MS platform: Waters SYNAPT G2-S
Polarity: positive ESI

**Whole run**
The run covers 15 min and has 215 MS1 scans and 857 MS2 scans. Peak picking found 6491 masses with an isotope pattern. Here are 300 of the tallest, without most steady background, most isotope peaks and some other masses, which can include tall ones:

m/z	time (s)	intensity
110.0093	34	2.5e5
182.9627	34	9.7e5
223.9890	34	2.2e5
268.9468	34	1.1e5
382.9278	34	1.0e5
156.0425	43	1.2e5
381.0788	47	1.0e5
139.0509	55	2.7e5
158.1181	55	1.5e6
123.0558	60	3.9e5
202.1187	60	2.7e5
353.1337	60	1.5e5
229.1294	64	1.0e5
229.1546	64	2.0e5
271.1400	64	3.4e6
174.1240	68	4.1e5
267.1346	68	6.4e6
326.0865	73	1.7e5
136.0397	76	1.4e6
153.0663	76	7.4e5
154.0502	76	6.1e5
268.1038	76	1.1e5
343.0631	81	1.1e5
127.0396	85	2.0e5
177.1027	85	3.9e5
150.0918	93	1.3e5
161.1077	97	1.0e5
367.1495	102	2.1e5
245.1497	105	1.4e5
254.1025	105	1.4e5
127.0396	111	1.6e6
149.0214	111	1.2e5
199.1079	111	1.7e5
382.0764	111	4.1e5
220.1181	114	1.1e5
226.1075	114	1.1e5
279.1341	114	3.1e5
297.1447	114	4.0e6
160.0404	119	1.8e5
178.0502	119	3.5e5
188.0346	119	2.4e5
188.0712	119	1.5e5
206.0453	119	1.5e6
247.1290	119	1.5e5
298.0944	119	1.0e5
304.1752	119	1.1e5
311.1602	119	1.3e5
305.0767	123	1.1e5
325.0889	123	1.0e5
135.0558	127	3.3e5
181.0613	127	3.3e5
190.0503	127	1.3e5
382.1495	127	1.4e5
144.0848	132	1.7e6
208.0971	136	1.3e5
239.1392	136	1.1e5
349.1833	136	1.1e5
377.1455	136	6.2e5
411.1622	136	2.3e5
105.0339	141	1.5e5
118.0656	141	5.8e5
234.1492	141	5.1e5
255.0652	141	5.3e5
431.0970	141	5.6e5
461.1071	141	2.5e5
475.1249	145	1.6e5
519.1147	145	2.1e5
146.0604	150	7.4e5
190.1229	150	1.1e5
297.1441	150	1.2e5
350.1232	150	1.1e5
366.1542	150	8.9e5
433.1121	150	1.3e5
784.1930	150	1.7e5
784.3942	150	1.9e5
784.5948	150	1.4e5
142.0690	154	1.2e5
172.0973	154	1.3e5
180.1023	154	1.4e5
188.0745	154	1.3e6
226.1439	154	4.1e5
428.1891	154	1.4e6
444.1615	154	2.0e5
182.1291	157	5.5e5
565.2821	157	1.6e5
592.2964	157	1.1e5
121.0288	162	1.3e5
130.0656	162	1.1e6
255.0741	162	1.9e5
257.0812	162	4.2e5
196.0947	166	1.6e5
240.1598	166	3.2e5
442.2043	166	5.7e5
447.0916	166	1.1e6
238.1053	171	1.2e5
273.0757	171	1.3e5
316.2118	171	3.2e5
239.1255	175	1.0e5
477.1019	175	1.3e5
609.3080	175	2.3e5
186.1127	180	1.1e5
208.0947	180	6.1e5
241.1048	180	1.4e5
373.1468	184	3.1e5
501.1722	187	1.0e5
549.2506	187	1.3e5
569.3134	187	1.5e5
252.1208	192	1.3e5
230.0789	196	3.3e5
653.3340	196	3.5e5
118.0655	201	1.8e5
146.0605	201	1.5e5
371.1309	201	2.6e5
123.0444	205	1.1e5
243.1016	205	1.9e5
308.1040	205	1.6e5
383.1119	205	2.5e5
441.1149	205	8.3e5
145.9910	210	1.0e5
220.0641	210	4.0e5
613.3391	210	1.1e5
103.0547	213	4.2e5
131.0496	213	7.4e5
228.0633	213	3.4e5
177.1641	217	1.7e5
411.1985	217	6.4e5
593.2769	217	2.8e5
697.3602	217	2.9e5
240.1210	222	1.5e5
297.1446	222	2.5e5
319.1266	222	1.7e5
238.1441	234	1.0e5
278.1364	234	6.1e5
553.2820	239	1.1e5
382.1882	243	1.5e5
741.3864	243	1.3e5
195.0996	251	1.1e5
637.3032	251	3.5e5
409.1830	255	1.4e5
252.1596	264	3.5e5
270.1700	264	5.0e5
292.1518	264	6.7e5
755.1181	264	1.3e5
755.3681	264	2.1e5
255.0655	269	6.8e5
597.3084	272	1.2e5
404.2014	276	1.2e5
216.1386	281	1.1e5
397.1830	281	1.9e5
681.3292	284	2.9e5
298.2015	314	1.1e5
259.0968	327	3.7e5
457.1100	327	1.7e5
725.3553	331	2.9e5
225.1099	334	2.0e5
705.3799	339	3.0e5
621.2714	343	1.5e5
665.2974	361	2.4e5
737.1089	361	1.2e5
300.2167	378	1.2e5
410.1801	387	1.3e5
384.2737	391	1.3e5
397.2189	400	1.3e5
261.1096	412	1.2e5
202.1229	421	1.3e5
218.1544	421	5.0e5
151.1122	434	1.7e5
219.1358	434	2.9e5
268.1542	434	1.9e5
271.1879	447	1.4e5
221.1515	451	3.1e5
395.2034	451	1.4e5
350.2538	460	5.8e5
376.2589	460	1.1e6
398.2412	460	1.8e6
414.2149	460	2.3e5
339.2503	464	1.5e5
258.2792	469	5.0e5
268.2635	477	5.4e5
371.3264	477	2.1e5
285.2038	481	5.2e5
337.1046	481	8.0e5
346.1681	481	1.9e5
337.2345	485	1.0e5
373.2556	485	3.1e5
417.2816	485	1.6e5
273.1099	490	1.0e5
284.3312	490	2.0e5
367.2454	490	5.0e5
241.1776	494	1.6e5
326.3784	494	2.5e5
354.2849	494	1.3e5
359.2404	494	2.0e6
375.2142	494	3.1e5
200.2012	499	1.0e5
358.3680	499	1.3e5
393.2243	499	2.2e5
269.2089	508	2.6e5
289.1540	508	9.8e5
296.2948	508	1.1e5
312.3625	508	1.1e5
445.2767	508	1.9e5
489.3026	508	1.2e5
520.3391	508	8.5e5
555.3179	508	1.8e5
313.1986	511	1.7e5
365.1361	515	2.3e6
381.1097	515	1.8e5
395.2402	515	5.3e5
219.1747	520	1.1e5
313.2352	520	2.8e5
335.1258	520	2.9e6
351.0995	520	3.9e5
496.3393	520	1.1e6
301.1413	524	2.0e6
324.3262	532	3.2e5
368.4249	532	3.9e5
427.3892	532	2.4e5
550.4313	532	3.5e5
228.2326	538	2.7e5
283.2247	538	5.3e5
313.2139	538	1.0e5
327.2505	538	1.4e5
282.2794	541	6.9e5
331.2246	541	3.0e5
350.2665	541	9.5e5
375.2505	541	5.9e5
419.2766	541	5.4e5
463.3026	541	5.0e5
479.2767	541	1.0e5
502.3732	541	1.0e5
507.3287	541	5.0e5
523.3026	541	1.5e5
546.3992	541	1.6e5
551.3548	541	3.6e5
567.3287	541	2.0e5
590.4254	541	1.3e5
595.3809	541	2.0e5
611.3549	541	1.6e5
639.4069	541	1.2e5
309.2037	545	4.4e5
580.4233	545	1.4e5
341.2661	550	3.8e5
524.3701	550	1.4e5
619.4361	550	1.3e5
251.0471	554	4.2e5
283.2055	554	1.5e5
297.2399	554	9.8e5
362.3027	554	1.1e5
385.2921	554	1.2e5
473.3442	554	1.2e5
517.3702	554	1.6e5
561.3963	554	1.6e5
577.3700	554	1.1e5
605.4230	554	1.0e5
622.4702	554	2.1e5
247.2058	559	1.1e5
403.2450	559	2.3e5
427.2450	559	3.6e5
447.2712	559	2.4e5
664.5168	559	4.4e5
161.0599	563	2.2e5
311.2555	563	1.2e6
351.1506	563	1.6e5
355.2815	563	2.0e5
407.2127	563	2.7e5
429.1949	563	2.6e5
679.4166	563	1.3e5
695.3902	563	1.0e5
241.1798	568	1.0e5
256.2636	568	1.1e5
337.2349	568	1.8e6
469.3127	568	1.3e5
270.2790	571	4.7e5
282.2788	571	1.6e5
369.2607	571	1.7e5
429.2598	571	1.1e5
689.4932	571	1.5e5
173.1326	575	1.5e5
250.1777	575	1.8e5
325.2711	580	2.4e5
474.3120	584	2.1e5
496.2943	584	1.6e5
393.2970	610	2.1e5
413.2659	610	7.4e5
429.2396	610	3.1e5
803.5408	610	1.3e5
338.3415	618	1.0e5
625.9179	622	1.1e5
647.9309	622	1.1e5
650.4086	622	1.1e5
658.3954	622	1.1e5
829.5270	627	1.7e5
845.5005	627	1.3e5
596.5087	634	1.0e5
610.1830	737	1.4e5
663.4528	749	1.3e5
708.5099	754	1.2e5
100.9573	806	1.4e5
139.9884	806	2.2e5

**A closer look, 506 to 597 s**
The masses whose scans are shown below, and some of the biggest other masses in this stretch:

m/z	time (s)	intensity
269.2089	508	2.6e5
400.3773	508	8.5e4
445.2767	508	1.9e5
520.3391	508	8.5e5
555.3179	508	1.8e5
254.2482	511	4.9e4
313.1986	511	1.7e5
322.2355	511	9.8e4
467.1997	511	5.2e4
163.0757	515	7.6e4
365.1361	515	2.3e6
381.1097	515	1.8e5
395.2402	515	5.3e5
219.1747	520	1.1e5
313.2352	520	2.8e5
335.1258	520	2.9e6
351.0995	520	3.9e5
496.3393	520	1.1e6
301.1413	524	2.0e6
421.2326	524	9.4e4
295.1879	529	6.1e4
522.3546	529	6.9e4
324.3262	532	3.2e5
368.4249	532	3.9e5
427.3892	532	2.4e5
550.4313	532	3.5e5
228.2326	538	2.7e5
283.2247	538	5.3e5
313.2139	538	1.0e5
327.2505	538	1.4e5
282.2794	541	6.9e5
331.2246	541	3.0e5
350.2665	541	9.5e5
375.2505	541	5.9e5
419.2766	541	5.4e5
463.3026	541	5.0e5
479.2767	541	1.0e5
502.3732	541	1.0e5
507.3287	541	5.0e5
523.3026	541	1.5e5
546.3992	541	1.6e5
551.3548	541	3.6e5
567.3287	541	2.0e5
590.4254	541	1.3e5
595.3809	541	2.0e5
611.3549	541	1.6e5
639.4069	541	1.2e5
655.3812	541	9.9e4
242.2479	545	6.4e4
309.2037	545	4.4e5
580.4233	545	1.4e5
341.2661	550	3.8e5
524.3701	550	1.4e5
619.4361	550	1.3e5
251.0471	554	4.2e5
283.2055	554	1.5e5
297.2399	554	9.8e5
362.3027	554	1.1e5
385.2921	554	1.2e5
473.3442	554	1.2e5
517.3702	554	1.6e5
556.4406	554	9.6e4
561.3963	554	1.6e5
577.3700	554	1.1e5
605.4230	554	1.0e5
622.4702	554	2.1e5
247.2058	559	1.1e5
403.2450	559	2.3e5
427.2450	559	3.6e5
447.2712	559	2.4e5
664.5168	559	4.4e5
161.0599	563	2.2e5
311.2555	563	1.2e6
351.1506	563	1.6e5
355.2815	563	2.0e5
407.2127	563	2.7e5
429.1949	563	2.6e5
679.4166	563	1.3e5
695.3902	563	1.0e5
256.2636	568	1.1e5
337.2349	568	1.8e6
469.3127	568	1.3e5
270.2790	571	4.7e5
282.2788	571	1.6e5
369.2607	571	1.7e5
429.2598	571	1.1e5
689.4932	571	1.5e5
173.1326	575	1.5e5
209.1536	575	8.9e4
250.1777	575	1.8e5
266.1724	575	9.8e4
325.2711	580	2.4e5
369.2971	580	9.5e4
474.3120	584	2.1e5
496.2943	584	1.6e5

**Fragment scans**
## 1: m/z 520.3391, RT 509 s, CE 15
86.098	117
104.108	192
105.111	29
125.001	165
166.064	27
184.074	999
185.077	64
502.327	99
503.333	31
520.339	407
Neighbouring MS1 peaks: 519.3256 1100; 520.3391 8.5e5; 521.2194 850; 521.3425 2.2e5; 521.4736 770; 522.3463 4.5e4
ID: [M+H]+ of LPC 18:2, C26H50NO7P (rule-based lipid annotation).
Peak formulas, by exact mass: 520.339: C26H51NO7P+ (precursor); 184.074: C5H15NO4P+; 125.001: C2H6O4P+; 104.108: C5H14NO+; 86.098: C5H12N+

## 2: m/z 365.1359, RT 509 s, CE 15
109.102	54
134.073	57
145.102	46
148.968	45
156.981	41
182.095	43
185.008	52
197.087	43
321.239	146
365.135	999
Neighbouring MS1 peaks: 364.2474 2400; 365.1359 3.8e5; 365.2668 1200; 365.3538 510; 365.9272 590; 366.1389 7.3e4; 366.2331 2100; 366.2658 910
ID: Small ions: 145.102 C11H13+, 109.102 C8H13+. No confident formula. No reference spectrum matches.

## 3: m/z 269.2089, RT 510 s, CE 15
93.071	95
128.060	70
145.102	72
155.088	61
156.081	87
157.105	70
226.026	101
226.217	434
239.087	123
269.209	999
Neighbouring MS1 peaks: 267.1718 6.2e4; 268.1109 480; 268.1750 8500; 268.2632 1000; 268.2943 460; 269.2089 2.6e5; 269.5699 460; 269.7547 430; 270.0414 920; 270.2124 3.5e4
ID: No confident formula. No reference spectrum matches.

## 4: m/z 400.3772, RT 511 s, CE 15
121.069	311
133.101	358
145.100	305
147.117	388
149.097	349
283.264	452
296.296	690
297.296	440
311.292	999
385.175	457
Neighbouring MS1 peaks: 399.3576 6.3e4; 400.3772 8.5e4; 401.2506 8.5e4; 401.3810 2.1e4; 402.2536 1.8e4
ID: No confident formula. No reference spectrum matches.

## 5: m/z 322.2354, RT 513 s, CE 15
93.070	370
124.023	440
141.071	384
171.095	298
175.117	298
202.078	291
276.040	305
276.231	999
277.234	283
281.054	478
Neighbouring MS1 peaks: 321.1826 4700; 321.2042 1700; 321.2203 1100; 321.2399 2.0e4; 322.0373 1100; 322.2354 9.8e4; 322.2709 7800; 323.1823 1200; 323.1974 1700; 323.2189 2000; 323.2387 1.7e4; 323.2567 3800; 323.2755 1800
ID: Mass differences fit CH2O2 to 276.231. Small ions: 93.070 C7H9+. No confident formula. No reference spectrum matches.

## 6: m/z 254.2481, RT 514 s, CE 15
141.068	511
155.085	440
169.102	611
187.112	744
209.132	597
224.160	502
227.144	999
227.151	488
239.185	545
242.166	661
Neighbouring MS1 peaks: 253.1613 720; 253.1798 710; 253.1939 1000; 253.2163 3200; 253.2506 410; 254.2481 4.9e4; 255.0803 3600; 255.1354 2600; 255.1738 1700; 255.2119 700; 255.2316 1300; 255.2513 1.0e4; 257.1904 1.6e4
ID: No confident formula. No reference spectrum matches.

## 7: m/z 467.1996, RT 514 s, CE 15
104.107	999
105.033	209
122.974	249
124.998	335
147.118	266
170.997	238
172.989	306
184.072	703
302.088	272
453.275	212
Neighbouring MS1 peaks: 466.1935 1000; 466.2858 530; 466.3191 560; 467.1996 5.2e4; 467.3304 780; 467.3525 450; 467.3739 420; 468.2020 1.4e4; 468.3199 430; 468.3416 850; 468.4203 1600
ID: Small ions: 147.118 C11H15+, 104.107 C5H14NO+. No confident formula. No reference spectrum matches.

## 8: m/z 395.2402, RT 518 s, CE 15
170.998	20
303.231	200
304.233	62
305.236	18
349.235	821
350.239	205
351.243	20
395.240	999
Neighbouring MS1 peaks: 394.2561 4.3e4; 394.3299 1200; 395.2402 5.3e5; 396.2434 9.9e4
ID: Best ion formula, uncertain: C20H36NaO6+. (p = 0.67).
Peak formulas, by exact mass: 395.240: C20H36NaO6+ (precursor); 349.235: C19H34NaO4+ (loss of CH2O2)

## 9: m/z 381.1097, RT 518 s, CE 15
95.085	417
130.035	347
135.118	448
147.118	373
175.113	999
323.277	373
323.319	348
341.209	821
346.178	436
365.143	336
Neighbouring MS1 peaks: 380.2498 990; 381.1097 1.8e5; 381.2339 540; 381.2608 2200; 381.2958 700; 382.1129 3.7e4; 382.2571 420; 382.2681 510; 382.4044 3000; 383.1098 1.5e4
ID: Small ions: 147.118 C11H15+, 135.118 C10H15+. No confident formula. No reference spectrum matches.

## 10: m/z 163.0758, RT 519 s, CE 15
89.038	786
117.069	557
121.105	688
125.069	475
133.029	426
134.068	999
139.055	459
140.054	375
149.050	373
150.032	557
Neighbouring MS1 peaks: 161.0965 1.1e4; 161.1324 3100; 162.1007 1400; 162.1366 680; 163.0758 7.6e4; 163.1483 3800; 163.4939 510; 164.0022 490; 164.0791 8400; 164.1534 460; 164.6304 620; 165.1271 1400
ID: Best ion formula, uncertain: C10H11O2+.

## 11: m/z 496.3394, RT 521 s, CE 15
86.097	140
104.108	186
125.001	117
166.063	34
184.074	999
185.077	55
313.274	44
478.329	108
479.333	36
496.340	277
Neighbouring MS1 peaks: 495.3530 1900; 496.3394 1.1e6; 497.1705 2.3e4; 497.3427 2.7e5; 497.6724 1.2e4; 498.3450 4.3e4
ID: LPC 16:0, C24H50NO7P, [M+H]+; lysophosphatidylcholine by its class-specific fragments.
Peak formulas, by exact mass: 496.340: C24H51NO7P+ (precursor); 478.329: C24H49NO6P+ (loss of H2O); 313.274: C19H37O3+; 184.074: C5H15NO4P+; 125.001: C2H6O4P+; 104.108: C5H14NO+; 86.097: C5H12N+

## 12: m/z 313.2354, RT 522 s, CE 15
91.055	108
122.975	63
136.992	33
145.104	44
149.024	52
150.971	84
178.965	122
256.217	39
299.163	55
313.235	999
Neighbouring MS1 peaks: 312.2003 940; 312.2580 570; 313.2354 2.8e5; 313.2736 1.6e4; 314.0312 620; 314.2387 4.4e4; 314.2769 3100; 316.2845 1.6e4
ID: Small ions: 91.055 C7H7+. No confident formula. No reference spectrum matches.

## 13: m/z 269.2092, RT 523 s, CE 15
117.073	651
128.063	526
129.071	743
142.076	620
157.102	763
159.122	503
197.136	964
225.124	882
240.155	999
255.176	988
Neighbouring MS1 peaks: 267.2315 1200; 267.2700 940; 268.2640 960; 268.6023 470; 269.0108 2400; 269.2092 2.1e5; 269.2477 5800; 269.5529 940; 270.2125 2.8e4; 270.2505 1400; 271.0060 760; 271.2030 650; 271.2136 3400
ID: No confident formula. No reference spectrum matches.

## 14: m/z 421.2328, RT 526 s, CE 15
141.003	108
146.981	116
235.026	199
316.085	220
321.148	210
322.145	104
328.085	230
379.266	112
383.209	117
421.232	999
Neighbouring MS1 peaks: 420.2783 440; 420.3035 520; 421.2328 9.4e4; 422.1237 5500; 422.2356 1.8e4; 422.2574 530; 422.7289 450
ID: Best ion formula, uncertain: C18H39NaO7P+. This scan alone may not settle the call.

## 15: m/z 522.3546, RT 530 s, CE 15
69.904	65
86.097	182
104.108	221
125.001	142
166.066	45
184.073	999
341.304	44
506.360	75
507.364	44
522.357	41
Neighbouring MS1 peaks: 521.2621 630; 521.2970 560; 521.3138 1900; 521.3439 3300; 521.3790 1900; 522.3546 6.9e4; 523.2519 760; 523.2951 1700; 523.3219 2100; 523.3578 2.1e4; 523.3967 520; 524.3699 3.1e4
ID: Lipid: LPC 18:1 (C26H52NO7P, [M+H]+).
Peak formulas, by exact mass: 522.357: C26H53NO7P+ (precursor); 341.304: C21H41O3+; 184.073: C5H15NO4P+; 166.066: C12H8N+; 125.001: C2H6O4P+; 104.108: C5H14NO+; 86.097: C5H12N+

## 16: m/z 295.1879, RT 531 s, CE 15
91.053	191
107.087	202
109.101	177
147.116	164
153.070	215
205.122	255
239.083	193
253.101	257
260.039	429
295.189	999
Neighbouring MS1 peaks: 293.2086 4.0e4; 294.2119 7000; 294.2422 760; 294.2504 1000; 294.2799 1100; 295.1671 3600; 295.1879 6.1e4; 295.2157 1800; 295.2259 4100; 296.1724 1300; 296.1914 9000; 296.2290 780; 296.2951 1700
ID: Small ions: 107.087 C8H11+. No confident formula. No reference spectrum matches.

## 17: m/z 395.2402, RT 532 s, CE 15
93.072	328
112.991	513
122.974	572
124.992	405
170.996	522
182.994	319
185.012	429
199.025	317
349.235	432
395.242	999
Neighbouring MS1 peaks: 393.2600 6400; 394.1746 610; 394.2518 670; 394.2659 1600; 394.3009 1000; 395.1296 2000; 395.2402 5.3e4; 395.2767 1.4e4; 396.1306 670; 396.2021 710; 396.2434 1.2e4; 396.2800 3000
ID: Mass differences fit CH2O2 to 349.235. Small ions: 93.072 C7H9+. No confident formula. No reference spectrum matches.

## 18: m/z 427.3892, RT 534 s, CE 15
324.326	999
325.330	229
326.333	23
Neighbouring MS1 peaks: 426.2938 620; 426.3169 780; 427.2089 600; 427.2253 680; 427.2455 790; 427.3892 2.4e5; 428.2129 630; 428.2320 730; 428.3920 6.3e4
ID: [M+H]+ of C25H50N2O3; a weak lead is carboxymethyl-dimethyl-[3-(octadecanoylamino)propyl]azanium, CCCCCCCCCCCCCCCCCC(=O)NCCC[N+](C)(C)CC(=O)[O-] or something close to it. (p = 0.69).
Peak formulas, by exact mass: 324.326: C21H42NO+

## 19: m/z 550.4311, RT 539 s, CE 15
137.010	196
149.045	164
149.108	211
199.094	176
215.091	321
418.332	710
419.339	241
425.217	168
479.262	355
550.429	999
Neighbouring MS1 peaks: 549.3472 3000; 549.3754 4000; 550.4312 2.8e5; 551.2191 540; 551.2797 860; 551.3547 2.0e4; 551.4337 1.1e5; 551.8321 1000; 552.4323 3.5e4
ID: No confident formula. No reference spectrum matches.

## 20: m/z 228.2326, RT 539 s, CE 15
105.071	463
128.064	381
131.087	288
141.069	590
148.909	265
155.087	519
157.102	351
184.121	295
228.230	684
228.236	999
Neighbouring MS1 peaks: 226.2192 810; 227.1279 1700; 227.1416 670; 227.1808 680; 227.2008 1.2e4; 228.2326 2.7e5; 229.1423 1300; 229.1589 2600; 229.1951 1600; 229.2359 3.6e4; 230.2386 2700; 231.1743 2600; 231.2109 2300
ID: No confident formula. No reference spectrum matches.

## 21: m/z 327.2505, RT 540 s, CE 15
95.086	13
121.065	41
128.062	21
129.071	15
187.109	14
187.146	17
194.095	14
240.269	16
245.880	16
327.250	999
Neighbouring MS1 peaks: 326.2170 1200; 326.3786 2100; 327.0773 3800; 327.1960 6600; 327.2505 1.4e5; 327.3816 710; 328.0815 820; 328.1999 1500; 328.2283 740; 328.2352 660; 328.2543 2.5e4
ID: Small ions: 95.086 C7H11+. No confident formula. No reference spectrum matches.

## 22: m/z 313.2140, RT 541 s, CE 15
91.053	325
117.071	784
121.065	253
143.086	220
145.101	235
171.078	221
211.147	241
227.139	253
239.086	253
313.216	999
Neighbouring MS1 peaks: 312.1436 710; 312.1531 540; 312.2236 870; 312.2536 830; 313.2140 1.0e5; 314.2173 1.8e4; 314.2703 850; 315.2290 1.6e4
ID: Small ions: 117.071 C9H9+. No confident formula. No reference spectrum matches.

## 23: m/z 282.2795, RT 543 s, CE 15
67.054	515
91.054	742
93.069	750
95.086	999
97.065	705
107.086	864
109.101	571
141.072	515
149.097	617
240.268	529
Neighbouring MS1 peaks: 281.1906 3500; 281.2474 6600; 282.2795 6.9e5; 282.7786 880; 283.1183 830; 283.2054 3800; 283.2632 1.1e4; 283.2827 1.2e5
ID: Best ion formula, uncertain: C18H36NO+. (p = 0.59).
Peak formulas, by exact mass: 240.268: C16H34N+ (loss of C2H2O); 109.101: C8H13+; 107.086: C8H11+; 97.065: C6H9O+; 95.086: C7H11+; 93.069: C7H9+; 91.054: C7H7+; 67.054: C5H7+

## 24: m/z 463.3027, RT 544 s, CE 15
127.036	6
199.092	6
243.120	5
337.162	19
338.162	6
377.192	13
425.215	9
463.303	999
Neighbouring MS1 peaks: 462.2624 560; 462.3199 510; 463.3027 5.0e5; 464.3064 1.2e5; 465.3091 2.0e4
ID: Ion C25H44NaO6+, likely [M+Na]+ of C25H44O6; structure open. (p = 0.94). Likely class: Benzene and substituted derivatives.
Possible structures for C25H44O6 [M+Na]+ (probability): 0.28 CCCCCCC(C)(C)c1ccc(OCCOCCOCCOCCOCCO)cc1; 0.04 CCC(C)(CC(C)(C)C)c1ccc(OCCOCCOCCOCCOCCO)cc1 (in silico); 0.68 something else
Peak formulas, by exact mass: 463.303: C25H44NaO6+ (precursor); 377.192: C19H30NaO6+ (loss of C6H14); 337.162: C16H26NaO6+; 243.120: C10H20NaO5+; 127.036: C4H8NaO3+

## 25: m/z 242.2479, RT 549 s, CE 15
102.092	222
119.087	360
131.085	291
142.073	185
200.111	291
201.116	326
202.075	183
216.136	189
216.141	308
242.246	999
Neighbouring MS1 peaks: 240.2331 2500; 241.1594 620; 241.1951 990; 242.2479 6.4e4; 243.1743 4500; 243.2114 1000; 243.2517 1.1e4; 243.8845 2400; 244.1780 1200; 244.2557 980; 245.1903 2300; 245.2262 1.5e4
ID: No confident formula. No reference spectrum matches.

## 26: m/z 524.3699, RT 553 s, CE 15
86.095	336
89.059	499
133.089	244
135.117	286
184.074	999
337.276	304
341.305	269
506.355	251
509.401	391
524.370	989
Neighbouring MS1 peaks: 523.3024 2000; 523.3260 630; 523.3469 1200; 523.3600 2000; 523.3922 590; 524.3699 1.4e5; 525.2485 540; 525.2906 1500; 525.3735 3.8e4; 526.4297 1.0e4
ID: Lipid: LPC 18:0 (C26H54NO7P, [M+H]+).
Peak formulas, by exact mass: 524.370: C26H55NO7P+ (precursor); 341.305: C21H41O3+; 184.074: C5H15NO4P+; 135.117: C10H15+; 86.095: C5H12N+

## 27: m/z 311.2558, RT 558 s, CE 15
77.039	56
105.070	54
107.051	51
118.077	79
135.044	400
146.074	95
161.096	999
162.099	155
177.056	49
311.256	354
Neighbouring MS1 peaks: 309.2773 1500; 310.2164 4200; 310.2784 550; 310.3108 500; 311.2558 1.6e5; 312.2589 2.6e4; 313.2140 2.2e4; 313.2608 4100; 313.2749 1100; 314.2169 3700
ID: Small ions: 105.070 C8H9+, 77.039 C6H5+. No confident formula. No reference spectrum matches.

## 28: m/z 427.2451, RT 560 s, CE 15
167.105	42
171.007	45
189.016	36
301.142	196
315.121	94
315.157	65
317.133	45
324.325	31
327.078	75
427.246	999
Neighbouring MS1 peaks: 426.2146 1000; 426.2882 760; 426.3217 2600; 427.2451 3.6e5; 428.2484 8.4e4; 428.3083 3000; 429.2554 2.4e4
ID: Best ion formula, uncertain: C24H36NaO5+. This spectrum alone may not be enough to confirm it. (p = 0.56).
Possible structures for C24H36O5 [M+Na]+ (probability): 0.07 CCCCC(CC)COC(=O)c1ccccc1C(=O)OCC(CC)CCC(C)=O (in silico); 0.06 2-O-octanoyl 1-O-octyl benzene-1,2-dicarboxylate, CCCCCCCCOC(=O)c1ccccc1C(=O)OC(=O)CCCCCCC; 0.87 something else
Peak formulas, by exact mass: 427.246: C24H36NaO5+ (precursor); 315.157: C17H24NaO4+; 315.121: C16H20NaO5+; 301.142: C16H22NaO4+; 189.016: C8H6NaO4+; 167.105: C8H16NaO2+

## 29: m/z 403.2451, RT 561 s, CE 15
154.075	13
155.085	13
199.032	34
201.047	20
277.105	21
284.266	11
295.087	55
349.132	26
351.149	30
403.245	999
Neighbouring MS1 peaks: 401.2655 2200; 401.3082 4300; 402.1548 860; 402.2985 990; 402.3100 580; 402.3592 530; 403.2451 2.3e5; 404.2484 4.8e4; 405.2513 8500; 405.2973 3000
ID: No confident formula. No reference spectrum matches.

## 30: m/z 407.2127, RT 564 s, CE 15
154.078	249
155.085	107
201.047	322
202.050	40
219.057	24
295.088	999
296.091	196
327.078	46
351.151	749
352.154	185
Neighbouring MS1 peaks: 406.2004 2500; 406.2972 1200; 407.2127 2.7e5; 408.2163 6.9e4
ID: Ion C26H32O2P+, likely [M+H]+ of C26H31O2P; structure open. (p = 0.91). Likely class: Benzene and substituted derivatives.
Possible structures for C26H31O2P [M+H]+ (probability): 0.10 (2,4-ditert-butylphenoxy)-(4-phenylphenyl)phosphinous acid, CC(C)(C)c1ccc(OP(O)c2ccc(-c3ccccc3)cc2)c(C(C)(C)C)c1; 0.90 something else
Peak formulas, by exact mass: 351.151: C22H24O2P+ (loss of C4H8); 295.088: C18H16O2P+

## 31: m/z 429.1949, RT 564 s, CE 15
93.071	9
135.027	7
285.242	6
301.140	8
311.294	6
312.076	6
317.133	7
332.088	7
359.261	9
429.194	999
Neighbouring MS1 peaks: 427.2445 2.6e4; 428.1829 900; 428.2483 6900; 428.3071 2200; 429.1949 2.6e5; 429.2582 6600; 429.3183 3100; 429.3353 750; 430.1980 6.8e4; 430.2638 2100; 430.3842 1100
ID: Comes out with scan 30, and together they fit one molecule, C26H31O2P, as [M+H]+ there and [M+Na]+ here. The ion is then C26H31NaO2P+.

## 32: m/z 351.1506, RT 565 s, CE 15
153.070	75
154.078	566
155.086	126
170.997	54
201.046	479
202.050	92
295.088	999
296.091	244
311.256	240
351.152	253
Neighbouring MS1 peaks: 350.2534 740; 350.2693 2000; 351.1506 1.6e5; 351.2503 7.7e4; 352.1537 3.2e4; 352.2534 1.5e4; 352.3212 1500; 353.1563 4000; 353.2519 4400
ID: Comes out with scan 30, which has this ion among its fragments, so it may be a piece broken off in the ion source. Going by this scan only: Best ion formula, uncertain: C22H24O2P+. (p = 0.58).
Possible structures for C22H23O2P [M+H]+ (probability): 0.38 4-tert-butylphenyl diphenylphosphinate, CC(C)(C)c1ccc(OP(=O)(c2ccccc2)c2ccccc2)cc1; 0.07 2-tert-butyl-6-diphenylphosphorylphenol, CC(C)(C)c1cccc(P(=O)(c2ccccc2)c2ccccc2)c1O; 0.55 something else
Peak formulas, by exact mass: 351.152: C22H24O2P+ (precursor); 295.088: C18H16O2P+ (loss of C4H8)

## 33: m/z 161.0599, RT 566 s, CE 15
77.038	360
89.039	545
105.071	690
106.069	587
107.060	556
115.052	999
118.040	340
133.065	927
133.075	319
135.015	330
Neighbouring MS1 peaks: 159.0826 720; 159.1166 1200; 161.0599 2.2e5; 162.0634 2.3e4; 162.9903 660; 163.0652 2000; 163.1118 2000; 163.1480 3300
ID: Ion formula C10H9O2+; adduct and structure open.

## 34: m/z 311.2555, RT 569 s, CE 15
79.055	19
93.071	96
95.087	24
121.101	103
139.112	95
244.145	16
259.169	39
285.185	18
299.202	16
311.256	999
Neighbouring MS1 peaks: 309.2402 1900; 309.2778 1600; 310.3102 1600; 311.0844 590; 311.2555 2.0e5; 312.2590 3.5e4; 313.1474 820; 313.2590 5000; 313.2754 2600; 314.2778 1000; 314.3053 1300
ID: Small ions: 95.087 C7H11+, 93.071 C7H9+, 79.055 C6H7+. Ranked ion formulas (unconfirmed): C19H35O3+ 0.15. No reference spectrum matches.

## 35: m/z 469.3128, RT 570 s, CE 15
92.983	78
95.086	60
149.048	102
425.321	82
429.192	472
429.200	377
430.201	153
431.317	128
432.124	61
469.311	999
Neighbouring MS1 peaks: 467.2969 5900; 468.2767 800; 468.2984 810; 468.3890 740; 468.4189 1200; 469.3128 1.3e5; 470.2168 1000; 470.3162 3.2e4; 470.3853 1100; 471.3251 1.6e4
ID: Small ions: 95.086 C7H11+. No confident formula. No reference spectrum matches.

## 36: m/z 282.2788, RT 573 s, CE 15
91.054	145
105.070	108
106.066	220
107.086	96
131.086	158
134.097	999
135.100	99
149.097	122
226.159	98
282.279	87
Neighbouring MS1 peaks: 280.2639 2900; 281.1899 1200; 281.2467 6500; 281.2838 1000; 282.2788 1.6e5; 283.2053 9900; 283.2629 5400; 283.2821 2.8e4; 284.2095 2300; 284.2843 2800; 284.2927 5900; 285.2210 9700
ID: Ranked ion formulas (unconfirmed): C18H36NO+ 0.64. The first would be C18H35NO as [M+H]+. Assuming C18H36NO+: fragments: 107.086 C8H11+, 105.070 C8H9+, 91.054 C7H7+. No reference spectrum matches.

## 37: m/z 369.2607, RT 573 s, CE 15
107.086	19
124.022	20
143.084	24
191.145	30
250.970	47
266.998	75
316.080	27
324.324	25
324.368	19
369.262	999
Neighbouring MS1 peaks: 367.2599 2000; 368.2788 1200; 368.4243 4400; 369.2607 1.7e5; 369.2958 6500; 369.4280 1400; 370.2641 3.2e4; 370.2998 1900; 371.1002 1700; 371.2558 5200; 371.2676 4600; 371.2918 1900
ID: No confident formula. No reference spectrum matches.

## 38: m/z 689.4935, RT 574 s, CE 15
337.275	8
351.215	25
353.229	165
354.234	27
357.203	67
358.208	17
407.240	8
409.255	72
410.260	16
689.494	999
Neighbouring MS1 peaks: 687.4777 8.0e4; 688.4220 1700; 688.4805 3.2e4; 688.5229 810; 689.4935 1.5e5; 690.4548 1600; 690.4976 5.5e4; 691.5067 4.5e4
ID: Best ion formula, uncertain: C39H70NaO8+.
Peak formulas, by exact mass: 689.494: C39H70NaO8+ (precursor); 409.255: C21H38NaO6+; 407.240: C21H36NaO6+; 357.203: C20H30NaO4+

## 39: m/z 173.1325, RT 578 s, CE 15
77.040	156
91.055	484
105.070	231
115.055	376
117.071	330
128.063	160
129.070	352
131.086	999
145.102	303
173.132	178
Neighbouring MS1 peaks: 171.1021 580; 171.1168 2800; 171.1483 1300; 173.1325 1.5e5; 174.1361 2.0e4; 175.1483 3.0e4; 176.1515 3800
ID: Ion formula C13H17+; adduct and structure open. (p = 0.91).
Peak formulas, by exact mass: 173.132: C13H17+ (precursor); 145.102: C11H13+ (loss of C2H4); 131.086: C10H11+ (loss of C3H6); 129.070: C10H9+ (loss of C3H8); 117.071: C9H9+ (loss of C4H8); 115.055: C9H7+ (loss of C4H10); 105.070: C8H9+ (loss of C5H8); 91.055: C7H7+ (loss of C6H10); 77.040: C6H5+ (loss of C7H12)

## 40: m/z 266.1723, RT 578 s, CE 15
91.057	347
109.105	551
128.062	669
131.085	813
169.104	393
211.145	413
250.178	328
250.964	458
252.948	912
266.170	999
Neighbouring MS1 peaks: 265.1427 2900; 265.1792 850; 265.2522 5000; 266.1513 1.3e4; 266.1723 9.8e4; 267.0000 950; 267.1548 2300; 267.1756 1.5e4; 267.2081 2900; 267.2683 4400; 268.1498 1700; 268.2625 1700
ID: No confident formula. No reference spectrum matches.

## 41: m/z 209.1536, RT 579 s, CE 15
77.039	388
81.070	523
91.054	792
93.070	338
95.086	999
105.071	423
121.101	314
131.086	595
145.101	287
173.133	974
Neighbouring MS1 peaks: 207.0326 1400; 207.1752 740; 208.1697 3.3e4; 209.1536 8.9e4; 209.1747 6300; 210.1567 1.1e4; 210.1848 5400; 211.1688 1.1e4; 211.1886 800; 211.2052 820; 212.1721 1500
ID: Ion C13H21O2+, likely [M+H]+ of C13H20O2; structure open. (p = 0.72).
Peak formulas, by exact mass: 173.133: C13H17+ (loss of 2 H2O); 145.101: C11H13+; 131.086: C10H11+; 121.101: C9H13+ (loss of C4H8O2); 105.071: C8H9+; 95.086: C7H11+; 93.070: C7H9+; 91.054: C7H7+; 81.070: C6H9+; 77.039: C6H5+

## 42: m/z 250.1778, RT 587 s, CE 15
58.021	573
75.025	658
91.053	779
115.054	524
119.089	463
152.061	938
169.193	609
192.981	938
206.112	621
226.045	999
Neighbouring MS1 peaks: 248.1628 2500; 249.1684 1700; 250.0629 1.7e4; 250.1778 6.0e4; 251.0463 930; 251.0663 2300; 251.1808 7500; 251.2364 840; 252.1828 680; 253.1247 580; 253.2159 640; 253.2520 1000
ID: No confident formula. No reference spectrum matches.

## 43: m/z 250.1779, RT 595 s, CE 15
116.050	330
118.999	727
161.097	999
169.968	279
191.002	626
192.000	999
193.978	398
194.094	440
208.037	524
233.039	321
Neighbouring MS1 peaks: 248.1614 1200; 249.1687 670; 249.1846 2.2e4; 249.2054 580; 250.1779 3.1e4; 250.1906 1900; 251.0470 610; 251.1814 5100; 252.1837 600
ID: No confident formula. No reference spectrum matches.

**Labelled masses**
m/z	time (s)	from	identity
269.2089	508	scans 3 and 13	not assigned
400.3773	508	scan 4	not assigned
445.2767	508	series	probably a PEG-type polymer or detergent, in a series with steps of C2H4O
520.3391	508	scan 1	LPC 18:2, C26H50NO7P [M+H]+
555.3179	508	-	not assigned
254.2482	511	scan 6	not assigned
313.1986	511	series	probably a PEG-type polymer or detergent, in a series with steps of C2H4O
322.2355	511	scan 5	not assigned
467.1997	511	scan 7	not assigned
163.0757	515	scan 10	tentatively C10H11O2+
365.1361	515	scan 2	not assigned
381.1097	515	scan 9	not assigned
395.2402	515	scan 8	tentatively C20H36NaO6+
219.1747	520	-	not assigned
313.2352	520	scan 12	not assigned
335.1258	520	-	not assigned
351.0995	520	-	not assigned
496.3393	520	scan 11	LPC 16:0, C24H50NO7P [M+H]+
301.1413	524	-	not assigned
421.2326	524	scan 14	tentatively C18H39NaO7P+
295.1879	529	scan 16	not assigned
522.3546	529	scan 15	LPC 18:1, C26H52NO7P [M+H]+
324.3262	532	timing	probably an in-source fragment of the molecule that gives 427.3892 (C25H50N2O3), usually a lab contaminant
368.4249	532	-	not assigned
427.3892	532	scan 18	tentatively carboxymethyl-dimethyl-[3-(octadecanoylamino)propyl]azanium or an isomer, C25H50N2O3 [M+H]+, usually a lab contaminant
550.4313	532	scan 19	not assigned
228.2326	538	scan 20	not assigned
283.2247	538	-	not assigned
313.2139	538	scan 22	not assigned
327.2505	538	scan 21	not assigned
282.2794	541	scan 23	tentatively C18H36NO+
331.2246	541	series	probably a PEG-type polymer or detergent, in a series with steps of C2H4O
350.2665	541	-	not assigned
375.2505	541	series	probably a PEG-type polymer or detergent, in a series with steps of C2H4O
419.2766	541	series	probably a PEG-type polymer or detergent, in a series with steps of C2H4O
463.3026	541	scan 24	probably C25H44O6 [M+Na]+, in a PEG-type series, so probably a contaminant
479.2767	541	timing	probably [M+K]+ of the molecule that gives 463.3026 (C25H44O6), in a PEG-type series, so probably a contaminant
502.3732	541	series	probably a PEG-type polymer or detergent, in a series with steps of C2H4O
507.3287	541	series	probably a PEG-type polymer or detergent, in a series with steps of C2H4O
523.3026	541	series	probably a PEG-type polymer or detergent, in a series with steps of C2H4O
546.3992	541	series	probably a PEG-type polymer or detergent, in a series with steps of C2H4O
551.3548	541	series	probably a PEG-type polymer or detergent, in a series with steps of C2H4O
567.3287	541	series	probably a PEG-type polymer or detergent, in a series with steps of C2H4O
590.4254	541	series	probably a PEG-type polymer or detergent, in a series with steps of C2H4O
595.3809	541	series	probably a PEG-type polymer or detergent, in a series with steps of C2H4O
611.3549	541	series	probably a PEG-type polymer or detergent, in a series with steps of C2H4O
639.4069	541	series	probably a PEG-type polymer or detergent, in a series with steps of C2H4O
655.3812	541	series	probably a PEG-type polymer or detergent, in a series with steps of C2H4O
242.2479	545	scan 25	not assigned
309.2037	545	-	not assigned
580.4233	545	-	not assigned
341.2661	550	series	probably a PEG-type polymer or detergent, in a series with steps of C2H4O
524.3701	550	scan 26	LPC 18:0, C26H54NO7P [M+H]+
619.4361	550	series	probably a PEG-type polymer or detergent, in a series with steps of C2H4O
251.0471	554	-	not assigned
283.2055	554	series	probably a PEG-type polymer or detergent, in a series with steps of C2H4O
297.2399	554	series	probably a PEG-type polymer or detergent, in a series with steps of C2H4O
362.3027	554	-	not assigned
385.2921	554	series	probably a PEG-type polymer or detergent, in a series with steps of C2H4O
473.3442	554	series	probably a PEG-type polymer or detergent, in a series with steps of C2H4O
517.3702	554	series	probably a PEG-type polymer or detergent, in a series with steps of C2H4O
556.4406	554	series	probably a PEG-type polymer or detergent, in a series with steps of C2H4O
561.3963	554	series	probably a PEG-type polymer or detergent, in a series with steps of C2H4O
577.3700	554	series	probably a PEG-type polymer or detergent, in a series with steps of C2H4O
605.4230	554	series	probably a PEG-type polymer or detergent, in a series with steps of C2H4O
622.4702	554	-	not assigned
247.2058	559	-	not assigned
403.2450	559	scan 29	not assigned
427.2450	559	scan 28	tentatively C24H36NaO5+
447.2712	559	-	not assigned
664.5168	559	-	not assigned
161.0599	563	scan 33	probably C10H9O2+
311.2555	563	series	probably a PEG-type polymer or detergent, in a series with steps of C2H4O
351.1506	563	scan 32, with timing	C22H24O2P+, probably an in-source fragment of the molecule that gives 407.2127 (C26H31O2P)
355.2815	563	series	probably a PEG-type polymer or detergent, in a series with steps of C2H4O
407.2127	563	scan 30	probably C26H31O2P [M+H]+
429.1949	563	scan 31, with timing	probably [M+Na]+ of the molecule that gives 407.2127 (C26H31O2P)
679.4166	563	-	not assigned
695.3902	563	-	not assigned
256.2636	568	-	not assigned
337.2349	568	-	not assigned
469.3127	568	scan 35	not assigned
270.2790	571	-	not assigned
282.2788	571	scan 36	not assigned
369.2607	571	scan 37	not assigned
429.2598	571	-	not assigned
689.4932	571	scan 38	tentatively C39H70NaO8+
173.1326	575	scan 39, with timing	probably [M+H-2H2O]+ of the molecule that gives 209.1536 (C13H20O2)
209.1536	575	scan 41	probably C13H20O2 [M+H]+
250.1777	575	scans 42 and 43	not assigned
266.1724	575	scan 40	not assigned
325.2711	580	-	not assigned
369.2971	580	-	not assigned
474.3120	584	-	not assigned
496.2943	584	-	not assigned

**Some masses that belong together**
- At 532 s, 2 masses probably come from one molecule, tentatively carboxymethyl-dimethyl-[3-(octadecanoylamino)propyl]azanium or an isomer (C25H50N2O3), usually a lab contaminant: 427.3892 [M+H]+ and 324.3262 fragment.
- At 541 s, 2 masses probably come from one molecule, C25H44O6, in a PEG-type series, so probably a contaminant: 463.3026 [M+Na]+ and 479.2767 [M+K]+.
- At 563 s, 3 masses probably come from one molecule, C26H31O2P: 407.2127 [M+H]+, 429.1949 [M+Na]+ and 351.1506 fragment.
- At 575 s, 2 masses probably come from one molecule, C13H20O2: 209.1536 [M+H]+ and 173.1326 [M+H-2H2O]+.